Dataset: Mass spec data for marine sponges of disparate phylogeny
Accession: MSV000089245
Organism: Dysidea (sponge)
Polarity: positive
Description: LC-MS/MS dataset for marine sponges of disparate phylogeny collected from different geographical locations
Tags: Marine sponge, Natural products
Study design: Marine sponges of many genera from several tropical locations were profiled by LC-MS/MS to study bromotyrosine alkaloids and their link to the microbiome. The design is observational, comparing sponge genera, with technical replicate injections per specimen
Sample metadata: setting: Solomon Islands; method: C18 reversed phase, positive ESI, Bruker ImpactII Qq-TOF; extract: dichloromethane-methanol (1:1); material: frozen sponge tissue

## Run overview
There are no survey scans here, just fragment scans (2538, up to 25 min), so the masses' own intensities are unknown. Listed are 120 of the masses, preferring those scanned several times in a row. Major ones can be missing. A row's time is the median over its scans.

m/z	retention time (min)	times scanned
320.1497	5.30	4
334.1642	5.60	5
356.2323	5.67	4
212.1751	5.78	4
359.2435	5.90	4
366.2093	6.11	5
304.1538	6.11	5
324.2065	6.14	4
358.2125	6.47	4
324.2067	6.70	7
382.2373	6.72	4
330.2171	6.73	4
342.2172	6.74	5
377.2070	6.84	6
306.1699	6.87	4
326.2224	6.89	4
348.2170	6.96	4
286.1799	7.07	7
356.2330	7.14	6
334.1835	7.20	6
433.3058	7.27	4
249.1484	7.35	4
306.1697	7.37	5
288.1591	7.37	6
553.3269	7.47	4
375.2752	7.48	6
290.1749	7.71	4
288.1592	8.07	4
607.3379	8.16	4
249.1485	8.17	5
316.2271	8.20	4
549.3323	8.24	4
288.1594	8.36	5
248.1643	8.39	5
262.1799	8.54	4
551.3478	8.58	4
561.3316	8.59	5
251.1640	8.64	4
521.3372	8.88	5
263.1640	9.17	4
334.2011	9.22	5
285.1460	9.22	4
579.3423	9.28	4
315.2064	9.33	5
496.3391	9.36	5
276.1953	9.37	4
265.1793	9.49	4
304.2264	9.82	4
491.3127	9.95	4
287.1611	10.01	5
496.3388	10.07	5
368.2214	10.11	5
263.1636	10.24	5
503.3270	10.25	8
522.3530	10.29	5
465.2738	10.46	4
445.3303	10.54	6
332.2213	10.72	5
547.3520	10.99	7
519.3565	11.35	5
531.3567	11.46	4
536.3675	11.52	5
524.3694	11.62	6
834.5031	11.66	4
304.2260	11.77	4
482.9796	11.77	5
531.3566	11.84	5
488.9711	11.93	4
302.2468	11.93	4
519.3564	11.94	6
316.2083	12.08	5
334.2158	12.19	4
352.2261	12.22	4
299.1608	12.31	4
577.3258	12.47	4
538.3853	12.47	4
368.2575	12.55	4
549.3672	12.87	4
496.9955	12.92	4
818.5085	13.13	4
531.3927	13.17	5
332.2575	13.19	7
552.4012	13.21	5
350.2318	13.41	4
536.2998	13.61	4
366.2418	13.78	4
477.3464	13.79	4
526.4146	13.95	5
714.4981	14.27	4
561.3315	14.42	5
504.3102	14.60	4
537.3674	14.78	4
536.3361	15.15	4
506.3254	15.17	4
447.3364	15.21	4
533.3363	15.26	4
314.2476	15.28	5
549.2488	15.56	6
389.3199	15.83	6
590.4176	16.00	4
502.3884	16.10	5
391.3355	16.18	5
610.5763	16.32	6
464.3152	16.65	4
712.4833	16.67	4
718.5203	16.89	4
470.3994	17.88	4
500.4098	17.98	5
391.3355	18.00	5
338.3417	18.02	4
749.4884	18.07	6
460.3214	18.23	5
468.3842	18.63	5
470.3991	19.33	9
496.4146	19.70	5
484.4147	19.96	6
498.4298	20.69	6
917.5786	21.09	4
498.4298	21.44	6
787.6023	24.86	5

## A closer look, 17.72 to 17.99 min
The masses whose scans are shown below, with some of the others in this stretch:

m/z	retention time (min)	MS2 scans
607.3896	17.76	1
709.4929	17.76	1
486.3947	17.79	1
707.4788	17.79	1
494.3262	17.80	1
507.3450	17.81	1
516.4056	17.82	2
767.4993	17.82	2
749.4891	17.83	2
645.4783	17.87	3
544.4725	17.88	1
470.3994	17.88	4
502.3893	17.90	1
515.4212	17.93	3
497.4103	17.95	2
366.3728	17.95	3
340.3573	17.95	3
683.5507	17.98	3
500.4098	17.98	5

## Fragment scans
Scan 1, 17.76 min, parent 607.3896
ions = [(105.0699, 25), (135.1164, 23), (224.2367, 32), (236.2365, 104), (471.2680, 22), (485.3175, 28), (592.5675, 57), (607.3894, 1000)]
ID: Small ions: 105.0699 C8H9+.

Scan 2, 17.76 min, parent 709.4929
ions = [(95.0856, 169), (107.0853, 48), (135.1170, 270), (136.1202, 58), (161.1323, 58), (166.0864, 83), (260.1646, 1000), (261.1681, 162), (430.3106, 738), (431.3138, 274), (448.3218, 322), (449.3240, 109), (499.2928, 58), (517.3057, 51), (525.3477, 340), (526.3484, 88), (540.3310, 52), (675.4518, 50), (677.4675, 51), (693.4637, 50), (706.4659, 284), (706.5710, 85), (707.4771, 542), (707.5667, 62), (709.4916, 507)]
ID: Small ions: 166.0864 C9H12NO2+, 161.1323 C12H17+, 95.0856 C7H11+.

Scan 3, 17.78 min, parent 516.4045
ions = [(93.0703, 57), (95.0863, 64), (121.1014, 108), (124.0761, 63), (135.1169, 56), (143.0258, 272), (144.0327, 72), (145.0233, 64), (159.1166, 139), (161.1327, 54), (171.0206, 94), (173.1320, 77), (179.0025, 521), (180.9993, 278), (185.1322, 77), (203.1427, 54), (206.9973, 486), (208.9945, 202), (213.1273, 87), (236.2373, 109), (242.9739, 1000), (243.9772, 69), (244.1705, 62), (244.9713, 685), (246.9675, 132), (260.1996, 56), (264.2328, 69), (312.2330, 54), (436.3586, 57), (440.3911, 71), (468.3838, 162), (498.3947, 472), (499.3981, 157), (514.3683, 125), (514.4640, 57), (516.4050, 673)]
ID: Losses from the precursor: H2O to 498.3947. Small ions: 173.1320 C13H17+, 161.1327 C12H17+, 159.1166 C12H15+, 124.0761 C7H10NO+, 93.0703 C7H9+.

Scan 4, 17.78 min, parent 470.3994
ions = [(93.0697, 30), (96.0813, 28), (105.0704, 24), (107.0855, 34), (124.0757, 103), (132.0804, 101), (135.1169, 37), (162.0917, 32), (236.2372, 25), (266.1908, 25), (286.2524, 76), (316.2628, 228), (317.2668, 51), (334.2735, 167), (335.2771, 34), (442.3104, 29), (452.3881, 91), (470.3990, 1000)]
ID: The ion is best explained as C31H52NO2+.
Fragment ions: m/z 93.0697 C7H9+; m/z 96.0813 C6H10N+; m/z 105.0704 C8H9+; m/z 107.0855 C8H11+; m/z 124.0757 C7H10NO+; m/z 132.0804 C9H10N+; m/z 162.0917 C10H12NO+; m/z 236.2372 C16H30N+; m/z 286.2524 C20H32N+ (C11H20O2 lost); m/z 316.2628 C21H34NO+ (C10H18O lost); m/z 334.2735 C21H36NO2+ (C10H16 lost); m/z 452.3881 C31H50NO+ (H2O lost); m/z 470.3990 precursor

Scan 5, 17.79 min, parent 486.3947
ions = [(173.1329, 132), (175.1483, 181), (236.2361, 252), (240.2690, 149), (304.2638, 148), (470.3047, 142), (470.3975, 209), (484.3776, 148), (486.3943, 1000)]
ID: Best ion formula, uncertain: C31H52NO3+. This scan alone may not settle the call. (p = 0.78).
Fragment ions: m/z 173.1329 C13H17+; m/z 175.1483 C13H19+; m/z 236.2361 C16H30N+; m/z 240.2690 C16H34N+; m/z 304.2638 C20H34NO+ (C11H18O2 lost); m/z 486.3943 precursor
Ranked candidates for C31H48O3 [M+NH4]+: C=C(CCC(OC=O)C1CCC2(C)C3=CCC4C(C)(CCC(O)C4(C)C)C3=CCC12C)C(C)C (0.20); none of these (0.80)

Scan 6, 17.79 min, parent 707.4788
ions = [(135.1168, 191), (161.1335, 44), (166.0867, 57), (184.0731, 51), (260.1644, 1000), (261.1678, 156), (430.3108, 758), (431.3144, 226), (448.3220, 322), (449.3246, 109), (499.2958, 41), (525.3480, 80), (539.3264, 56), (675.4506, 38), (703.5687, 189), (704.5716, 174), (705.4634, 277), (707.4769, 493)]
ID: Small ions: 166.0867 C9H12NO2+.

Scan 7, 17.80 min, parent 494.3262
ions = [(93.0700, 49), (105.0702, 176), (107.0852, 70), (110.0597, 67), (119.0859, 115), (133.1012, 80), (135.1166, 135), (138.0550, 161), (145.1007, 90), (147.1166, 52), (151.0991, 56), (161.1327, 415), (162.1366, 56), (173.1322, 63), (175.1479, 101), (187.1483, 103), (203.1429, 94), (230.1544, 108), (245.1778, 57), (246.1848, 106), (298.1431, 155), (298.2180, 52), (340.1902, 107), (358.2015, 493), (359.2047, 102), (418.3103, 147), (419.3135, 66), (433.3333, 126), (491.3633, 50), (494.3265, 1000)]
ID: Best ion formula, uncertain: C31H44NO4+. (p = 0.60).
Fragment ions: m/z 93.0700 C7H9+; m/z 105.0702 C8H9+; m/z 107.0852 C8H11+; m/z 110.0597 C6H8NO+; m/z 119.0859 C9H11+; m/z 133.1012 C10H13+; m/z 138.0550 C7H8NO2+; m/z 145.1007 C11H13+; m/z 147.1166 C11H15+; m/z 151.0991 C9H13NO+•; m/z 161.1327 C12H17+; m/z 173.1322 C13H17+; m/z 175.1479 C13H19+; m/z 187.1483 C14H19+; m/z 203.1429 C14H19O+; m/z 230.1544 C15H20NO+; m/z 245.1778 C16H23NO+•; m/z 246.1848 C16H24NO+; m/z 298.1431 C18H20NO3+ (C13H24O lost); m/z 340.1902 C21H26NO3+ (C10H18O lost); m/z 358.2015 C21H28NO4+ (C10H16 lost); m/z 418.3103 C29H40NO+ (C2H4O3 lost); m/z 433.3333 C30H43NO+•; m/z 494.3265 precursor

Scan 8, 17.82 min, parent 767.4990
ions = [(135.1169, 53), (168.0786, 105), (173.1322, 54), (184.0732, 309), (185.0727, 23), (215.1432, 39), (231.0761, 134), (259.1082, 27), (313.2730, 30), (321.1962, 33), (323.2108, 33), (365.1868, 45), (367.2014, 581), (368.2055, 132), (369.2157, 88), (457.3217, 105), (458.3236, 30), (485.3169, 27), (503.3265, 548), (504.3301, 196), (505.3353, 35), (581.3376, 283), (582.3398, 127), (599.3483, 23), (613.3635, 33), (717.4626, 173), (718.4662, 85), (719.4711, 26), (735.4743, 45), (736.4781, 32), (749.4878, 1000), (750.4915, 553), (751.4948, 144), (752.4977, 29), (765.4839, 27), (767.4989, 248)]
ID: Losses from the precursor: H2O to 749.4878. Small ions: 173.1322 C13H17+.

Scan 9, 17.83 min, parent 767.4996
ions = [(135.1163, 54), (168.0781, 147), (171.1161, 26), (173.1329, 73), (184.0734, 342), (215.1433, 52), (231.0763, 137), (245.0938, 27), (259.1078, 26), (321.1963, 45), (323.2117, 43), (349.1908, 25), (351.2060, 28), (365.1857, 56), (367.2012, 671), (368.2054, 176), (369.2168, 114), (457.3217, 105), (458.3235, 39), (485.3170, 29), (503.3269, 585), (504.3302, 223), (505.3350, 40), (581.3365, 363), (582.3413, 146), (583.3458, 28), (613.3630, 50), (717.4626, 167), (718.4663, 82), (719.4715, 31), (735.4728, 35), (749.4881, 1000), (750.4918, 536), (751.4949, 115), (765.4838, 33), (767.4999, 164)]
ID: Losses from the precursor: H2O to 749.4881. Small ions: 173.1329 C13H17+.

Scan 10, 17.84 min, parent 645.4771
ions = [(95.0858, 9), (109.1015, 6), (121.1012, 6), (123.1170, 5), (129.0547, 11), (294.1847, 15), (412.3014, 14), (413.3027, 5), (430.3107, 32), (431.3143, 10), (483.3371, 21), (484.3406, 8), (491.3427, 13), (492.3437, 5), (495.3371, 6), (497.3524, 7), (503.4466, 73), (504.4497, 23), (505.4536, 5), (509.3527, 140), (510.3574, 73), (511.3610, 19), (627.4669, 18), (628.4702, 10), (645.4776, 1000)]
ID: Losses from the precursor: H2O to 627.4669. Small ions: 129.0547 C6H9O3+, 95.0858 C7H11+.

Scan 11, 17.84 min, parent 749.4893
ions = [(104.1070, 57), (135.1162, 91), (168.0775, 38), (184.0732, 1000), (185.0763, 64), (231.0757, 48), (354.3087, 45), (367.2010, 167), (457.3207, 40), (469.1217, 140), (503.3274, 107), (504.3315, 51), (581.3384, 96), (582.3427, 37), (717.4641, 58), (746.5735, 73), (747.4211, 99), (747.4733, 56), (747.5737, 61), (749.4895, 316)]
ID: Small ions: 104.1070 C5H14NO+.

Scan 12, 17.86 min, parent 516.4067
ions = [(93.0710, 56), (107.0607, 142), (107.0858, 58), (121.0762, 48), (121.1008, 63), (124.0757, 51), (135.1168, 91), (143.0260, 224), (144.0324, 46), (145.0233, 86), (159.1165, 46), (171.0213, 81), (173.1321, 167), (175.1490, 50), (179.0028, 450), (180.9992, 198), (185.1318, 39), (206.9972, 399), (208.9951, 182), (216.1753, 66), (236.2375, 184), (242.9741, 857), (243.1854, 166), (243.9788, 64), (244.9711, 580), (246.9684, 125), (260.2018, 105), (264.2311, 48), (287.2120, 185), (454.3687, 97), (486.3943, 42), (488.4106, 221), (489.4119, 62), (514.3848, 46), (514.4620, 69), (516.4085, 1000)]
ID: Losses from the precursor: CO to 488.4106. Small ions: 173.1321 C13H17+, 159.1165 C12H15+, 124.0757 C7H10NO+, 121.0762 C7H9N2+, 107.0858 C8H11+, 107.0607 C6H7N2+.

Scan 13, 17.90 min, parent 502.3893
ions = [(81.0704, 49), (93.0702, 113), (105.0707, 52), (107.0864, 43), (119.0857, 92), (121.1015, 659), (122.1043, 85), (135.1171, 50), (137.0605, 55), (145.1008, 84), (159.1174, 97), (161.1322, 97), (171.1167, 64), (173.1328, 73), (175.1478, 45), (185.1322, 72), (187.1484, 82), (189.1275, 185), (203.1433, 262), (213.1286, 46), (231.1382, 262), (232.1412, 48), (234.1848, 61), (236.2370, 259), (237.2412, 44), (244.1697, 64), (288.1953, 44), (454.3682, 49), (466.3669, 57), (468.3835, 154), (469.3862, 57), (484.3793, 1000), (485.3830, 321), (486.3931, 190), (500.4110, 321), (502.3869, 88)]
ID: Best ion formula, uncertain: C31H52NO4+. (p = 0.83).
Fragment ions: m/z 81.0704 C6H9+; m/z 93.0702 C7H9+; m/z 119.0857 C9H11+; m/z 145.1008 C11H13+; m/z 159.1174 C12H15+; m/z 161.1322 C12H17+; m/z 171.1167 C13H15+; m/z 173.1328 C13H17+; m/z 175.1478 C13H19+; m/z 185.1322 C14H17+; m/z 187.1484 C14H19+; m/z 189.1275 C13H17O+; m/z 203.1433 C14H19O+; m/z 231.1382 C15H19O2+; m/z 234.1848 C15H24NO+; m/z 236.2370 C16H30N+; m/z 244.1697 C16H22NO+; m/z 288.1953 C18H26NO2+; m/z 454.3682 C30H48NO2+ (CH4O2 lost); m/z 466.3669 C31H48NO2+ (2 H2O lost); m/z 484.3793 C31H50NO3+ (H2O lost); m/z 502.3869 precursor

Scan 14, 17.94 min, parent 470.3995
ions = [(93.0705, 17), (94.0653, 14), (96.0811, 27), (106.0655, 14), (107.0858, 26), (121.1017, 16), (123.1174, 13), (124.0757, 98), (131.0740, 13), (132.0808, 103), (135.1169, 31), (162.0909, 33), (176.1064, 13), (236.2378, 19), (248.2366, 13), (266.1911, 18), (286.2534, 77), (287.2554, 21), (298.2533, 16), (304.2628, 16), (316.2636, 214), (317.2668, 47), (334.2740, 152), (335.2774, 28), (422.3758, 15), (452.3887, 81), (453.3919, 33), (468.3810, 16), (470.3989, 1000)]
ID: Formula only (level 4): C31H51NO2, [M+H]+.
Fragment ions: m/z 93.0705 C7H9+; m/z 94.0653 C6H8N+; m/z 96.0811 C6H10N+; m/z 106.0655 C7H8N+; m/z 107.0858 C8H11+; m/z 123.1174 C9H15+; m/z 124.0757 C7H10NO+; m/z 132.0808 C9H10N+; m/z 162.0909 C10H12NO+; m/z 176.1064 C11H14NO+; m/z 236.2378 C16H30N+; m/z 248.2366 C17H30N+; m/z 286.2534 C20H32N+ (C11H20O2 lost); m/z 298.2533 C21H32N+ (C10H20O2 lost); m/z 304.2628 C20H34NO+ (C11H18O lost); m/z 316.2636 C21H34NO+ (C10H18O lost); m/z 334.2740 C21H36NO2+ (C10H16 lost); m/z 422.3758 C30H48N+ (CH4O2 lost); m/z 452.3887 C31H50NO+ (H2O lost); m/z 470.3989 precursor

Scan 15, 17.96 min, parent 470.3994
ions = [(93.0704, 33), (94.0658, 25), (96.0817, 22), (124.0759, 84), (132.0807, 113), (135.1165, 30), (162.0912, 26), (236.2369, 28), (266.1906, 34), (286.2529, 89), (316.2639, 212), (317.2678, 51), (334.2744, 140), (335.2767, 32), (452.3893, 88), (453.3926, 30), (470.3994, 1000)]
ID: C31H52NO2+ fits the precursor's mass; [M+H]+ of C31H51NO2. Structure not assigned.
Fragment ions: m/z 93.0704 C7H9+; m/z 94.0658 C6H8N+; m/z 124.0759 C7H10NO+; m/z 132.0807 C9H10N+; m/z 162.0912 C10H12NO+; m/z 236.2369 C16H30N+; m/z 286.2529 C20H32N+ (C11H20O2 lost); m/z 316.2639 C21H34NO+ (C10H18O lost); m/z 334.2744 C21H36NO2+ (C10H16 lost); m/z 452.3893 C31H50NO+ (H2O lost); m/z 470.3994 precursor

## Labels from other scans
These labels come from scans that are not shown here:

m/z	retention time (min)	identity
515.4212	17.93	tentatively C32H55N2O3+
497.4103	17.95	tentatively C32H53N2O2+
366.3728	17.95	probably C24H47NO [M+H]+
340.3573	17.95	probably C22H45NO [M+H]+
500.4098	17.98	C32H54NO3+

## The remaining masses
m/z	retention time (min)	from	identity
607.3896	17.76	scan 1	unlabelled
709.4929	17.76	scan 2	unlabelled
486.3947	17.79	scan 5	tentatively C31H52NO3+
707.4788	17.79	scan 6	unlabelled
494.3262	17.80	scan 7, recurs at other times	tentatively C31H44NO4+ (perhaps background, or a peak's tail)
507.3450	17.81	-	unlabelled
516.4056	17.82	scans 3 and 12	unlabelled
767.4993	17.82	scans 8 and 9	unlabelled
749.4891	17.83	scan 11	unlabelled
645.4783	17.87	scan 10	unlabelled
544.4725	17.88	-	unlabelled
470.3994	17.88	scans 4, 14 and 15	probably C31H51NO2 [M+H]+
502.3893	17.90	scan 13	tentatively C31H52NO4+
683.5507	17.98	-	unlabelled